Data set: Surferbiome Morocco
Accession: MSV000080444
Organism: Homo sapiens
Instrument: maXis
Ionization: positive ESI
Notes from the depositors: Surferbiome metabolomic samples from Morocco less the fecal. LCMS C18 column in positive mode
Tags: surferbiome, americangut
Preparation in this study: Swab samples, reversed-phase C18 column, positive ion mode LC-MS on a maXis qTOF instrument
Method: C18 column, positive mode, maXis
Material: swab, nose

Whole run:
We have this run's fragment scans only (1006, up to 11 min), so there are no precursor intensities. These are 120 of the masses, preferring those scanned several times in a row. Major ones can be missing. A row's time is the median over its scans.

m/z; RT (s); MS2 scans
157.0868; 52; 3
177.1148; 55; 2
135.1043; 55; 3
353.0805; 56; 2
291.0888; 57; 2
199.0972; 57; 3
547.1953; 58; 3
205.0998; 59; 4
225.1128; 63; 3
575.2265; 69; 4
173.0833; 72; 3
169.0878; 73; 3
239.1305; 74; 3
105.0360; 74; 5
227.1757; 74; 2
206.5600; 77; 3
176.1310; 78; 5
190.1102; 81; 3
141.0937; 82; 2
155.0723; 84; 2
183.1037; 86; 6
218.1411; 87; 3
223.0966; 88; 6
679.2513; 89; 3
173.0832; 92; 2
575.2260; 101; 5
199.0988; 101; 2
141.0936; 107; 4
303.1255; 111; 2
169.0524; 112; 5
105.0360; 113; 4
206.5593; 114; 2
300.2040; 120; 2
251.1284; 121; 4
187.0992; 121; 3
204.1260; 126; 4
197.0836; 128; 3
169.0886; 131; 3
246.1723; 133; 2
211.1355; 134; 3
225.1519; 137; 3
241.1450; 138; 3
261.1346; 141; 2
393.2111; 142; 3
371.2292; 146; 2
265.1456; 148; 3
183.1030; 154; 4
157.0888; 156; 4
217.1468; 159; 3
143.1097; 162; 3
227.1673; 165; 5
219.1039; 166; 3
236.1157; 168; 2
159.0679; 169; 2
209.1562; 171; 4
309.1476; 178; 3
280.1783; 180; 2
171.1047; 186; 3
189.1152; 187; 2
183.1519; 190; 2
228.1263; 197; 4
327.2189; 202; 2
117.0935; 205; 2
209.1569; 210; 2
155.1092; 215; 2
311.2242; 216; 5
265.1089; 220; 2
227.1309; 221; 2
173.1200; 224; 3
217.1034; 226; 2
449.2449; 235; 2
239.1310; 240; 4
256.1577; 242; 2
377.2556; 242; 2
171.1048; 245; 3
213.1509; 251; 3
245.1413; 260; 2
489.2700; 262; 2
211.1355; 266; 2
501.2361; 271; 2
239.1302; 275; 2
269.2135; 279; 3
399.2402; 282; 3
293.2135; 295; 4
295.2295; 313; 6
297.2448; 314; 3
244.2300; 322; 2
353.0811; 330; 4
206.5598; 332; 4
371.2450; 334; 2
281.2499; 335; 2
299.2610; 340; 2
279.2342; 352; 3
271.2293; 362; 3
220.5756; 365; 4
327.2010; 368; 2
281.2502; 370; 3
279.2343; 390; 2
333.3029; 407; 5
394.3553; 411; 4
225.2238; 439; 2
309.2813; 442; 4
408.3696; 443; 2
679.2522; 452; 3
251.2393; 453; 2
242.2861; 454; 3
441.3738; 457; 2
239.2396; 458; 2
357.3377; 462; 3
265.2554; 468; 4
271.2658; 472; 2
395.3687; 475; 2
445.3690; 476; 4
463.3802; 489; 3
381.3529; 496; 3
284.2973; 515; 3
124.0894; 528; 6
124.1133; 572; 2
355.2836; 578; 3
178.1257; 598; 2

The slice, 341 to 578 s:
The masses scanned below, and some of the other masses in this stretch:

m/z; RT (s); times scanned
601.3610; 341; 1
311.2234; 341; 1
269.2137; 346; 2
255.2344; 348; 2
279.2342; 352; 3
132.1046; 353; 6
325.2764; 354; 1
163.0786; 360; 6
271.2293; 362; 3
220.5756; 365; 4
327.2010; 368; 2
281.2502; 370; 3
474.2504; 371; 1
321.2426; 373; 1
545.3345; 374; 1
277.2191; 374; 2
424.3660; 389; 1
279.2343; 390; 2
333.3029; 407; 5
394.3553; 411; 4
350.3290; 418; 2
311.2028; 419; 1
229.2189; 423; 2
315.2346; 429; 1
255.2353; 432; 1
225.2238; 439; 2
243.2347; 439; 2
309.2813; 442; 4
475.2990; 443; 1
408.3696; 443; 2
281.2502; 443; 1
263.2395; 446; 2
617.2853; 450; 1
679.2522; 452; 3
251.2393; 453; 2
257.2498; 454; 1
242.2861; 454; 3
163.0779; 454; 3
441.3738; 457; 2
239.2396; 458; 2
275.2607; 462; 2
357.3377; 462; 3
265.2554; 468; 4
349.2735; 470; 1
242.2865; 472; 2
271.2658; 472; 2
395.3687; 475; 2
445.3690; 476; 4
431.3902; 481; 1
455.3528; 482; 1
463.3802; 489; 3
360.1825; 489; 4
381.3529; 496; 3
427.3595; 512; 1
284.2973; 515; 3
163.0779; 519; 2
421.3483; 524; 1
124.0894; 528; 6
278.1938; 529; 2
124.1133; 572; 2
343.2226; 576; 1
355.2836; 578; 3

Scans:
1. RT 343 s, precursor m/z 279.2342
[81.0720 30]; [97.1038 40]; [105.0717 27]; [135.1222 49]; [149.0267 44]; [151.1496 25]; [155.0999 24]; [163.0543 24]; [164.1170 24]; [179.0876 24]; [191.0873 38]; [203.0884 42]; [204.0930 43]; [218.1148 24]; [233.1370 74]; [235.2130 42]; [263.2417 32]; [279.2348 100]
Tentative composition C18H31O2+. This scan alone may not settle the call. Some main peaks are unassigned, so the spectrum may be mixed.

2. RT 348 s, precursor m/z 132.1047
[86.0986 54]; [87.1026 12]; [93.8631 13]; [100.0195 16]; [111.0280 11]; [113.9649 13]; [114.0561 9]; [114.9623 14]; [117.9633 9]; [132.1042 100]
Neutral losses: CH2O2 to 86.0986. Low-mass fragments fit 86.0986 C5H12N+. No formula scored well. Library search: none.

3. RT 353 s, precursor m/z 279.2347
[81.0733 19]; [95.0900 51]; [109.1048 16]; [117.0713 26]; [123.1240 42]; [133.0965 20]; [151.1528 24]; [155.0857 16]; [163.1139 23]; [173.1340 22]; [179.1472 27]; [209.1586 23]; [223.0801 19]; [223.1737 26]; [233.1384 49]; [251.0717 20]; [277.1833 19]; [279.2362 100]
Neutral losses: C4H8 to 223.1737. The ion is C18H31O2+. This scan alone may not settle the call. Some main peaks are unassigned, so the spectrum may be mixed.

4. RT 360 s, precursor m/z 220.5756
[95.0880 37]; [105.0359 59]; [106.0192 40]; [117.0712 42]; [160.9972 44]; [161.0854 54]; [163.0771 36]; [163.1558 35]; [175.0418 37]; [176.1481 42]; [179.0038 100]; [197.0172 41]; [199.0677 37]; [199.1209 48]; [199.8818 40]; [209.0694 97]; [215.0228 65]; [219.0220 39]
No formula scored well. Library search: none.

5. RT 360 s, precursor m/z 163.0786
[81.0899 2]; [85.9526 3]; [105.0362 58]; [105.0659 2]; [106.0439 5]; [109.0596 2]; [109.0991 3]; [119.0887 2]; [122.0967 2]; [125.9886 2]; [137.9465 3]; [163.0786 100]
Ranked ion formulas (unconfirmed): C7H15O2S+ 0.15. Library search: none.

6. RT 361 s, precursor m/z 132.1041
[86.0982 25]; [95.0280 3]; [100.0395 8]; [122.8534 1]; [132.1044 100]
Neutral losses: CH2O2 to 86.0982. C6H14NO2+; most likely C6H13NO2 as [M+H]+. No structure assigned. This scan alone may not settle the call.
Chance of each structure for C6H13NO2 [M+H]+: Isoleucine, CCC(C)C(N)C(=O)O 23%; Leucine, CC(C)CC(N)C(=O)O 4%; other 73%

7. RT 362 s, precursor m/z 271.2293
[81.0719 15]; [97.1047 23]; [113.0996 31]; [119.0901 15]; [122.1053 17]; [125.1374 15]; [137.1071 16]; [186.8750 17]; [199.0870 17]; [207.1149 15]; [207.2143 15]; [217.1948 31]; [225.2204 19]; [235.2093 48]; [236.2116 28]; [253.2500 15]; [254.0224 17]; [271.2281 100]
Neutral losses: 2 H2O to 235.2093, CH2O2 + H2O to 207.2143. Assigned ions: 235.2093 C16H27O+, 217.1948 C16H25+. Tentative composition C16H31O3+.

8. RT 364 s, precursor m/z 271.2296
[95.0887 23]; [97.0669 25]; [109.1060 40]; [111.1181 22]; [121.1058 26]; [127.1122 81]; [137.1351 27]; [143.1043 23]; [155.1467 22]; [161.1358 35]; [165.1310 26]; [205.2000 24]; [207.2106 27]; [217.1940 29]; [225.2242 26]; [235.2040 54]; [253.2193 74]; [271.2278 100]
Neutral losses: H2O to 253.2193, CH2O2 to 225.2242. Assigned ions: 253.2193 C16H29O2+, 127.1122 C8H15O+. Tentative composition C16H31O3+.

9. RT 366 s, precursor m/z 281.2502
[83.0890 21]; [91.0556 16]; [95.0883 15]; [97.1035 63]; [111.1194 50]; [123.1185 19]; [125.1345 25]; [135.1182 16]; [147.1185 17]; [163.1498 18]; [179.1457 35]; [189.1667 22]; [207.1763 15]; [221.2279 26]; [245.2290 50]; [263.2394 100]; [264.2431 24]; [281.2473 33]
Assigned ions: 263.2394 C18H31O+, 111.1194 C8H15+, 97.1035 C7H13+. The ion is C18H33O2+. Likely class: Fatty Acyls.

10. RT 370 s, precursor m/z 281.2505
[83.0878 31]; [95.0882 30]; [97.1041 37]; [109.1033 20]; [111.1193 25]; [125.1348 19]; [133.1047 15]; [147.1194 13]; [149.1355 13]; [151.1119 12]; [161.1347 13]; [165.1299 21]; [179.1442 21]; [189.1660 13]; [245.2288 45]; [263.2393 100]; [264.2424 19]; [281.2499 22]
Neutral losses: H2O to 263.2393, 2 H2O to 245.2288. C18H33O2+; most likely C18H32O2 as [M+H]+. No structure assigned. Likely class: Fatty Acyls.

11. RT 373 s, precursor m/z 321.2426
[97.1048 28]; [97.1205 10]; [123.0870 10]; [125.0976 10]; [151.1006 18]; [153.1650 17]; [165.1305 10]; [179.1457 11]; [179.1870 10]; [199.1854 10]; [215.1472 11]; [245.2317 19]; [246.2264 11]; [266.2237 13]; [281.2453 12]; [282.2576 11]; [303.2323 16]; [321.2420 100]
Neutral losses: H2O to 303.2323. Low-mass fragments fit 165.1305 C11H17O+, 153.1650 C11H21+. No formula scored well. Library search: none.

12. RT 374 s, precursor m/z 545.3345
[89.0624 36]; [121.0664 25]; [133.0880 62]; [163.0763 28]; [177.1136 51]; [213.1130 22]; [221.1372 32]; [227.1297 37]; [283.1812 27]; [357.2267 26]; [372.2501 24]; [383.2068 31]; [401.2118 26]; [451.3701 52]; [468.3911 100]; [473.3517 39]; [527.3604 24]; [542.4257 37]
No formula scored well. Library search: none.

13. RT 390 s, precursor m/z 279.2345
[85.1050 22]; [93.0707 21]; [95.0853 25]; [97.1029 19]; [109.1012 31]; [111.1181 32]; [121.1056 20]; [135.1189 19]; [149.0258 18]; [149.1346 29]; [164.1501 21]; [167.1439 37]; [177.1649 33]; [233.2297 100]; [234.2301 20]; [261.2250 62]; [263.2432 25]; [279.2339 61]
Fragments: 261.2250 C18H29O+, 233.2297 C17H29+, 177.1649 C13H21+, 167.1439 C11H19O+. The ion is C18H31O2+.

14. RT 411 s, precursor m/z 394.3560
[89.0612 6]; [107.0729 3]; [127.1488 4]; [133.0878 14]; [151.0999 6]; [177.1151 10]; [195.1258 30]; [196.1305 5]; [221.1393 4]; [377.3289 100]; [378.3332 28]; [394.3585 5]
Assigned ions: 377.3289 C21H45O5+, 195.1258 C8H19O5+. C21H48NO5+; most likely C21H44O5 as [M+NH4]+. No structure assigned. Likely class: Organooxygen compounds.
Chance of each structure for C21H44O5 [M+NH4]+: 2-[2-[2-(2-tridecoxyethoxy)ethoxy]ethoxy]ethanol, CCCCCCCCCCCCCOCCOCCOCCOCCO 24%; 2-[2-[2-[2-(11-methyldodecoxy)ethoxy]ethoxy]ethoxy]ethanol, CC(C)CCCCCCCCCCOCCOCCOCCOCCO 10%; CCCCCCCCCC(C)CCOCCOCCOCCOCCO (in silico) 3%; other 63%

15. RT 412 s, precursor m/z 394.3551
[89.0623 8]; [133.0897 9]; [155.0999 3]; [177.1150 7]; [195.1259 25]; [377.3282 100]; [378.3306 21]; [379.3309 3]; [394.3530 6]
Assigned ions: 377.3282 C21H45O5+, 195.1259 C8H19O5+. C21H48NO5+; most likely C21H44O5 as [M+NH4]+. No structure assigned. Likely class: Organooxygen compounds.
Chance of each structure for C21H44O5 [M+NH4]+: 2-[2-[2-(2-tridecoxyethoxy)ethoxy]ethoxy]ethanol, CCCCCCCCCCCCCOCCOCCOCCOCCO 24%; 2-[2-[2-[2-(11-methyldodecoxy)ethoxy]ethoxy]ethoxy]ethanol, CC(C)CCCCCCCCCCOCCOCCOCCOCCO 10%; CCCCCCCCCC(C)CCOCCOCCOCCOCCO (in silico) 3%; other 63%

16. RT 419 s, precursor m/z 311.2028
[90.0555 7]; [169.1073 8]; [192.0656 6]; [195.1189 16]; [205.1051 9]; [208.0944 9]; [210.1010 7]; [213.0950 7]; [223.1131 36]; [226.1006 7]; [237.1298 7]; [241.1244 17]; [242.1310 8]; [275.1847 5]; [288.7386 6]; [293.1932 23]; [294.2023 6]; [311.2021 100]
Neutral losses: H2O to 293.1932. Fragments: 293.1932 C21H25O+, 241.1244 C16H17O2+, 223.1131 C16H15O+, 195.1189 C15H15+. Tentatively Cannabinol, CCCCCc1cc(O)c2c(c1)OC(C)(C)c1ccc(C)cc1-2 (C21H26O2, [M+H]+). Likely class: Benzopyrans.
Chance of each structure for C21H26O2 [M+H]+: Cannabinol, CCCCCc1cc(O)c2c(c1)OC(C)(C)c1ccc(C)cc1-2 62%; other 38%

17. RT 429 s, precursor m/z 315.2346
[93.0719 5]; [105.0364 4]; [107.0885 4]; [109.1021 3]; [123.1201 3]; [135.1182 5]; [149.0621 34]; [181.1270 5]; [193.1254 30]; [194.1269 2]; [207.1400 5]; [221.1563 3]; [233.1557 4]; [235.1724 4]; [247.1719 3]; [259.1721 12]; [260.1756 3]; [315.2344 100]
Neutral losses: C4H8 to 259.1721. Fragments: 259.1721 C17H23O2+, 193.1254 C12H17O2+, 149.0621 C9H9O2+, 135.1182 C10H15+. C21H31O2+; most likely C21H30O2 as [M+H]+. No structure assigned.
Chance of each structure for C21H30O2 [M+H]+: delta9-Tetrahydrocannabinol, CCCCCc1cc(O)c2c(c1)OC(C)(C)C1CCC(C)=CC21 8%; Cannabidiol, C=C(C)C1CCC(C)=CC1c1c(O)cc(CCCCC)cc1O 5%; other 87%

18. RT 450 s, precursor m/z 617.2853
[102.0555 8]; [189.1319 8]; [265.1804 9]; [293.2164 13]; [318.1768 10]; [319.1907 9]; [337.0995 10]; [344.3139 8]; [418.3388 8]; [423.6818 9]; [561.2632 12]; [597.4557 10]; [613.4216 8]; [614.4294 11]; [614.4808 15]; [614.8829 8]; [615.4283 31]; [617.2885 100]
Low-mass fragments fit 102.0555 C4H8NO2+. No formula scored well. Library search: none.

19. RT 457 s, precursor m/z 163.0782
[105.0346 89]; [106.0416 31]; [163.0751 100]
The ion is C10H11O2+.
Chance of each structure for C10H10O2 [M+H]+: Benzoylacetone, CC(=O)CC(=O)c1ccccc1 31%; Allyl benzoate, C=CCOC(=O)c1ccccc1 14%; other 55%

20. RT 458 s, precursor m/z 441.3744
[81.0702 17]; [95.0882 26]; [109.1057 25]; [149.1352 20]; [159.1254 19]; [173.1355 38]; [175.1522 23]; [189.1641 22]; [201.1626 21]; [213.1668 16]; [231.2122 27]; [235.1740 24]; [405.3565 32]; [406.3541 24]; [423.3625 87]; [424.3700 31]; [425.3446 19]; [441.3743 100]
Peaks explained: 423.3625 C30H47O+, 173.1355 C13H17+. The ion is C30H49O2+.

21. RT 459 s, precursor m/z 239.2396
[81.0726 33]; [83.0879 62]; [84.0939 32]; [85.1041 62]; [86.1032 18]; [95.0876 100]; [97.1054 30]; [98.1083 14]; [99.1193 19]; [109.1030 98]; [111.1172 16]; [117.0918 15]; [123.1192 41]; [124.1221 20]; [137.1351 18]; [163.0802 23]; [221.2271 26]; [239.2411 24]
Assigned product ions: 221.2271 C16H29+, 123.1192 C9H15+, 109.1030 C8H13+, 99.1193 C7H15+, 95.0876 C7H11+, 83.0879 C6H11+. The ion is C16H31O+. Likely class: Fatty Acyls.

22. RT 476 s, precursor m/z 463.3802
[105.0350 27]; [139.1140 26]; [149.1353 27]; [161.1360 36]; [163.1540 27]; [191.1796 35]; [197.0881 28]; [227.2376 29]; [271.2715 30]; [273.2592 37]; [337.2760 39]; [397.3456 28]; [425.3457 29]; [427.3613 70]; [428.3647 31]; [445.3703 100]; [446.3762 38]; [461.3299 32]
Tentative composition C29H51O4+.

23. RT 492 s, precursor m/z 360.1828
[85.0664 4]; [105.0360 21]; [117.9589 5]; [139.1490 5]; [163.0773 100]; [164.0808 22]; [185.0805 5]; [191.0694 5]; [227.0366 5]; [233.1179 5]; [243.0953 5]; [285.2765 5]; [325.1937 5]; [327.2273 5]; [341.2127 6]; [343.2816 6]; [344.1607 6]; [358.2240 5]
Assigned ions: 163.0773 C10H11O2+, 105.0360 C7H5O+. The ion is C20H26NO5+.

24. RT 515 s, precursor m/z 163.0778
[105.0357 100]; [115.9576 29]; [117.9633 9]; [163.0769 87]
The ion is C10H11O2+. May be an in-source fragment.

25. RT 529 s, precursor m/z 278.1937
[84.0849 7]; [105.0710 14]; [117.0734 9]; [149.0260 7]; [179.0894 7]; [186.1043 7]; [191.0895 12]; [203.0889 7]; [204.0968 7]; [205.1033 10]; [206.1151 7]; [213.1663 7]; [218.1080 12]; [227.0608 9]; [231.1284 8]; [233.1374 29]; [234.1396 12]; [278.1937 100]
Neutral losses: C2H7N to 233.1374. Assigned ions: 213.1663 C16H21+, 205.1033 C16H13+, 105.0710 C8H9+. The ion is C20H24N+.

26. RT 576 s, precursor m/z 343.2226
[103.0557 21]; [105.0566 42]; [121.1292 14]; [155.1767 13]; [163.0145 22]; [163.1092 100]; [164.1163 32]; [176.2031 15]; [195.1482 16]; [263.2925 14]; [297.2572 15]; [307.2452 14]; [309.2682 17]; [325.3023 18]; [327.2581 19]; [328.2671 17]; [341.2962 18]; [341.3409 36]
Neutral losses: HCl to 307.2452. Low-mass fragments fit 103.0557 C8H7+. No formula scored well. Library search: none.

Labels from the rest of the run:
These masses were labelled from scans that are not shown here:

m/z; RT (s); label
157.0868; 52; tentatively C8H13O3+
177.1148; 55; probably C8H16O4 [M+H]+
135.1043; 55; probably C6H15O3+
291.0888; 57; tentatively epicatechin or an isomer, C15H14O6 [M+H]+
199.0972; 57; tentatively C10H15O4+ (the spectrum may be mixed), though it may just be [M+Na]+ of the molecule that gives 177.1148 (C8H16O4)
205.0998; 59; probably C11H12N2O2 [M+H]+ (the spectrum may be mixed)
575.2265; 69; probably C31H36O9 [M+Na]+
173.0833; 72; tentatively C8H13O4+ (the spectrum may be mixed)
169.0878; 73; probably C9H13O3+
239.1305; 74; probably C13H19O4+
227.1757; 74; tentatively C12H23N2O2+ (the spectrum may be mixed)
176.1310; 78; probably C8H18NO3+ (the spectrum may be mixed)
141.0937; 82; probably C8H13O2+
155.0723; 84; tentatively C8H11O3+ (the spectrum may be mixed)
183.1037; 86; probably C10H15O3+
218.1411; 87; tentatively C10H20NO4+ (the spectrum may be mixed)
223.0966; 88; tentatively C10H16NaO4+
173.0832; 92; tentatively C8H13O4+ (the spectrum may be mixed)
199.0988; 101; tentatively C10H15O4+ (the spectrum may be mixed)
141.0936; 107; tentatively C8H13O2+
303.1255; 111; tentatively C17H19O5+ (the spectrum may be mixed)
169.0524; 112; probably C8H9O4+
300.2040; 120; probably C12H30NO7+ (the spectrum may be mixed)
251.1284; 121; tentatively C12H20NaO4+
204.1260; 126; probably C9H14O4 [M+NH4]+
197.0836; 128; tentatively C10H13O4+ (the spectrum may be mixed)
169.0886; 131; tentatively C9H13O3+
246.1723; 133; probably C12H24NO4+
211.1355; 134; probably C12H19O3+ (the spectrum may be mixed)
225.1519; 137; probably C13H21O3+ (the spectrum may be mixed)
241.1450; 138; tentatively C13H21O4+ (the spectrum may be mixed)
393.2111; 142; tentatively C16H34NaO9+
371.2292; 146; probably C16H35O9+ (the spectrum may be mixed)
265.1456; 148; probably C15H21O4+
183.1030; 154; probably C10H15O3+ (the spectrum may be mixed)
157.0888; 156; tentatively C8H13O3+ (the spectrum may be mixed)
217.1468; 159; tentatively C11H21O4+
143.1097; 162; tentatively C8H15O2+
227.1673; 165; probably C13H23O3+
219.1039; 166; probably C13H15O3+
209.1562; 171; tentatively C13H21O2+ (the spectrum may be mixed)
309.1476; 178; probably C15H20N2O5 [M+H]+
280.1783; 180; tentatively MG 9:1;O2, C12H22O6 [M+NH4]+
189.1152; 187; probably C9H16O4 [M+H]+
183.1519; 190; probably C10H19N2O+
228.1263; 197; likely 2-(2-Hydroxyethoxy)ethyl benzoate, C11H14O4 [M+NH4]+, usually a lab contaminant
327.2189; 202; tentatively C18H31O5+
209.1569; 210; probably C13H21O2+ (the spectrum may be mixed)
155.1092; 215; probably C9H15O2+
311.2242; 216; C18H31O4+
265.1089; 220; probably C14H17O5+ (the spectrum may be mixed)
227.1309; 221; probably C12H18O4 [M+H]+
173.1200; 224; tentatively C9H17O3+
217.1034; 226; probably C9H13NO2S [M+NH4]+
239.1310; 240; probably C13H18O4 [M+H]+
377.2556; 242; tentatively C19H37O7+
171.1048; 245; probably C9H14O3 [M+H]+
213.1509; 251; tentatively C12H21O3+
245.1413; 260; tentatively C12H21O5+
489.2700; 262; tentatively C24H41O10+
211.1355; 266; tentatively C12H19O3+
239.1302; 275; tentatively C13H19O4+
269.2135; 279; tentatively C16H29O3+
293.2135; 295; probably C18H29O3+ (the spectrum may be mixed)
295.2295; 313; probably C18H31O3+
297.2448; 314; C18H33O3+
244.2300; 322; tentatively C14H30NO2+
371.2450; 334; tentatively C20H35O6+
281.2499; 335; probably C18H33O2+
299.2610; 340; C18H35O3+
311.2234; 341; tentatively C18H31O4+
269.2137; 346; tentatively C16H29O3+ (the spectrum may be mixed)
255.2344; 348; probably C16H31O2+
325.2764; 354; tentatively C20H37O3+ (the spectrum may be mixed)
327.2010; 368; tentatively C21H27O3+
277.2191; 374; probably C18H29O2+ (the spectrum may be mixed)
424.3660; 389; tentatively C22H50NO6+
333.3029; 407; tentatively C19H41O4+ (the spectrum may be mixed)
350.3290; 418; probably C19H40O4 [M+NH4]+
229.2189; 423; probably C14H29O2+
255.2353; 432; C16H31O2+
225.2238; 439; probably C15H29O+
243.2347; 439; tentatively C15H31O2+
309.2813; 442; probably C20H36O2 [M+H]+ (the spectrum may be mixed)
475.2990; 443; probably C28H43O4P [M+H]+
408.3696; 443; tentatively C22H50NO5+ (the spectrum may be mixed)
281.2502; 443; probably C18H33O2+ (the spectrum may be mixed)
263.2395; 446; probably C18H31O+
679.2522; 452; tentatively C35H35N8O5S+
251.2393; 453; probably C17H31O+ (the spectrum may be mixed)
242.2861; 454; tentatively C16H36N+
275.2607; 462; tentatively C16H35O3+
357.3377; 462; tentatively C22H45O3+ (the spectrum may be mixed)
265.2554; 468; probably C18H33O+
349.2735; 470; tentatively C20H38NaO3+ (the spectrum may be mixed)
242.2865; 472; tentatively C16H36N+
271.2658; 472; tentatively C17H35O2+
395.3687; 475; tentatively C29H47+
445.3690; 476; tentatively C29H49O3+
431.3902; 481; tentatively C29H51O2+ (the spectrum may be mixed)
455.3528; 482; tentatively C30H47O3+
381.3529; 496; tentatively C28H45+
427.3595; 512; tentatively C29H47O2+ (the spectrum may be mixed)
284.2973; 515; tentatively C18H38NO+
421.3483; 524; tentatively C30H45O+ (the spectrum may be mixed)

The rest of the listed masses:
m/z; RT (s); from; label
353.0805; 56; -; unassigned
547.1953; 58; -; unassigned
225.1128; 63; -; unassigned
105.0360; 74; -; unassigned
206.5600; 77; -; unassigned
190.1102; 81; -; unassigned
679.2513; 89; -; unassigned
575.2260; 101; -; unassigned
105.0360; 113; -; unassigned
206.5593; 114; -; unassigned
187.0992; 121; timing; probably [M+H]+ of the molecule that gives 204.1260 (C9H14O4)
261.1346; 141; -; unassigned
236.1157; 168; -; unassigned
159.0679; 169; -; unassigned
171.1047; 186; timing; probably [M+H-H2O]+ of the molecule that gives 189.1152 (C9H16O4)
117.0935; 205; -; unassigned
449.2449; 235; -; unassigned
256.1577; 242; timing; probably [M+NH4]+ of the molecule that gives 239.1310 (C13H18O4)
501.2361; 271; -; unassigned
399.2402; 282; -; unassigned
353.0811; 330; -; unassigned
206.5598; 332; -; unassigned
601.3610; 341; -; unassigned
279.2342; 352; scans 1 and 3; tentatively C18H31O2+ (the spectrum may be mixed)
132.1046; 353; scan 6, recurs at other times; probably C6H13NO2 [M+H]+ (perhaps background, or a peak's tail)
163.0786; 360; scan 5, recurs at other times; unassigned (perhaps background, or a peak's tail)
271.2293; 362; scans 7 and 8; tentatively C16H31O3+
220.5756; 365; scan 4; unassigned
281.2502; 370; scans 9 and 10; probably C18H32O2 [M+H]+
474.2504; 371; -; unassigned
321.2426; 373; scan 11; unassigned
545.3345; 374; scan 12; unassigned
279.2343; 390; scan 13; C18H31O2+
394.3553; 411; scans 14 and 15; probably C21H44O5 [M+NH4]+
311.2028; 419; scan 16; tentatively Cannabinol, C21H26O2 [M+H]+
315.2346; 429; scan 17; probably C21H30O2 [M+H]+
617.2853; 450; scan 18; unassigned
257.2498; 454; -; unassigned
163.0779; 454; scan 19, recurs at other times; C10H11O2+ (perhaps background, or a peak's tail)
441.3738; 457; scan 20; C30H49O2+
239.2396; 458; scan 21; C16H31O+
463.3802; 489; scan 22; tentatively C29H51O4+
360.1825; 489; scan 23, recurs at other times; C20H26NO5+ (perhaps background, or a peak's tail)
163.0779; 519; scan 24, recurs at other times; probably C10H11O2+ (perhaps background, or a peak's tail)
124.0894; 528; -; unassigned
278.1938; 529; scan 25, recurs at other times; probably C20H24N+ (perhaps background, or a peak's tail)
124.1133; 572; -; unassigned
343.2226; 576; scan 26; unassigned
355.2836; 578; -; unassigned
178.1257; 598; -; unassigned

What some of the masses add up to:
- At 126 s, 2 masses probably come from one molecule, C9H14O4: 204.1260 [M+NH4]+ and 187.0992 [M+H]+.
- At 187 s, 2 masses probably come from one molecule, C9H16O4: 189.1152 [M+H]+ and 171.1047 [M+H-H2O]+.
- At 240 s, 2 masses probably come from one molecule, C13H18O4: 239.1310 [M+H]+ and 256.1577 [M+NH4]+.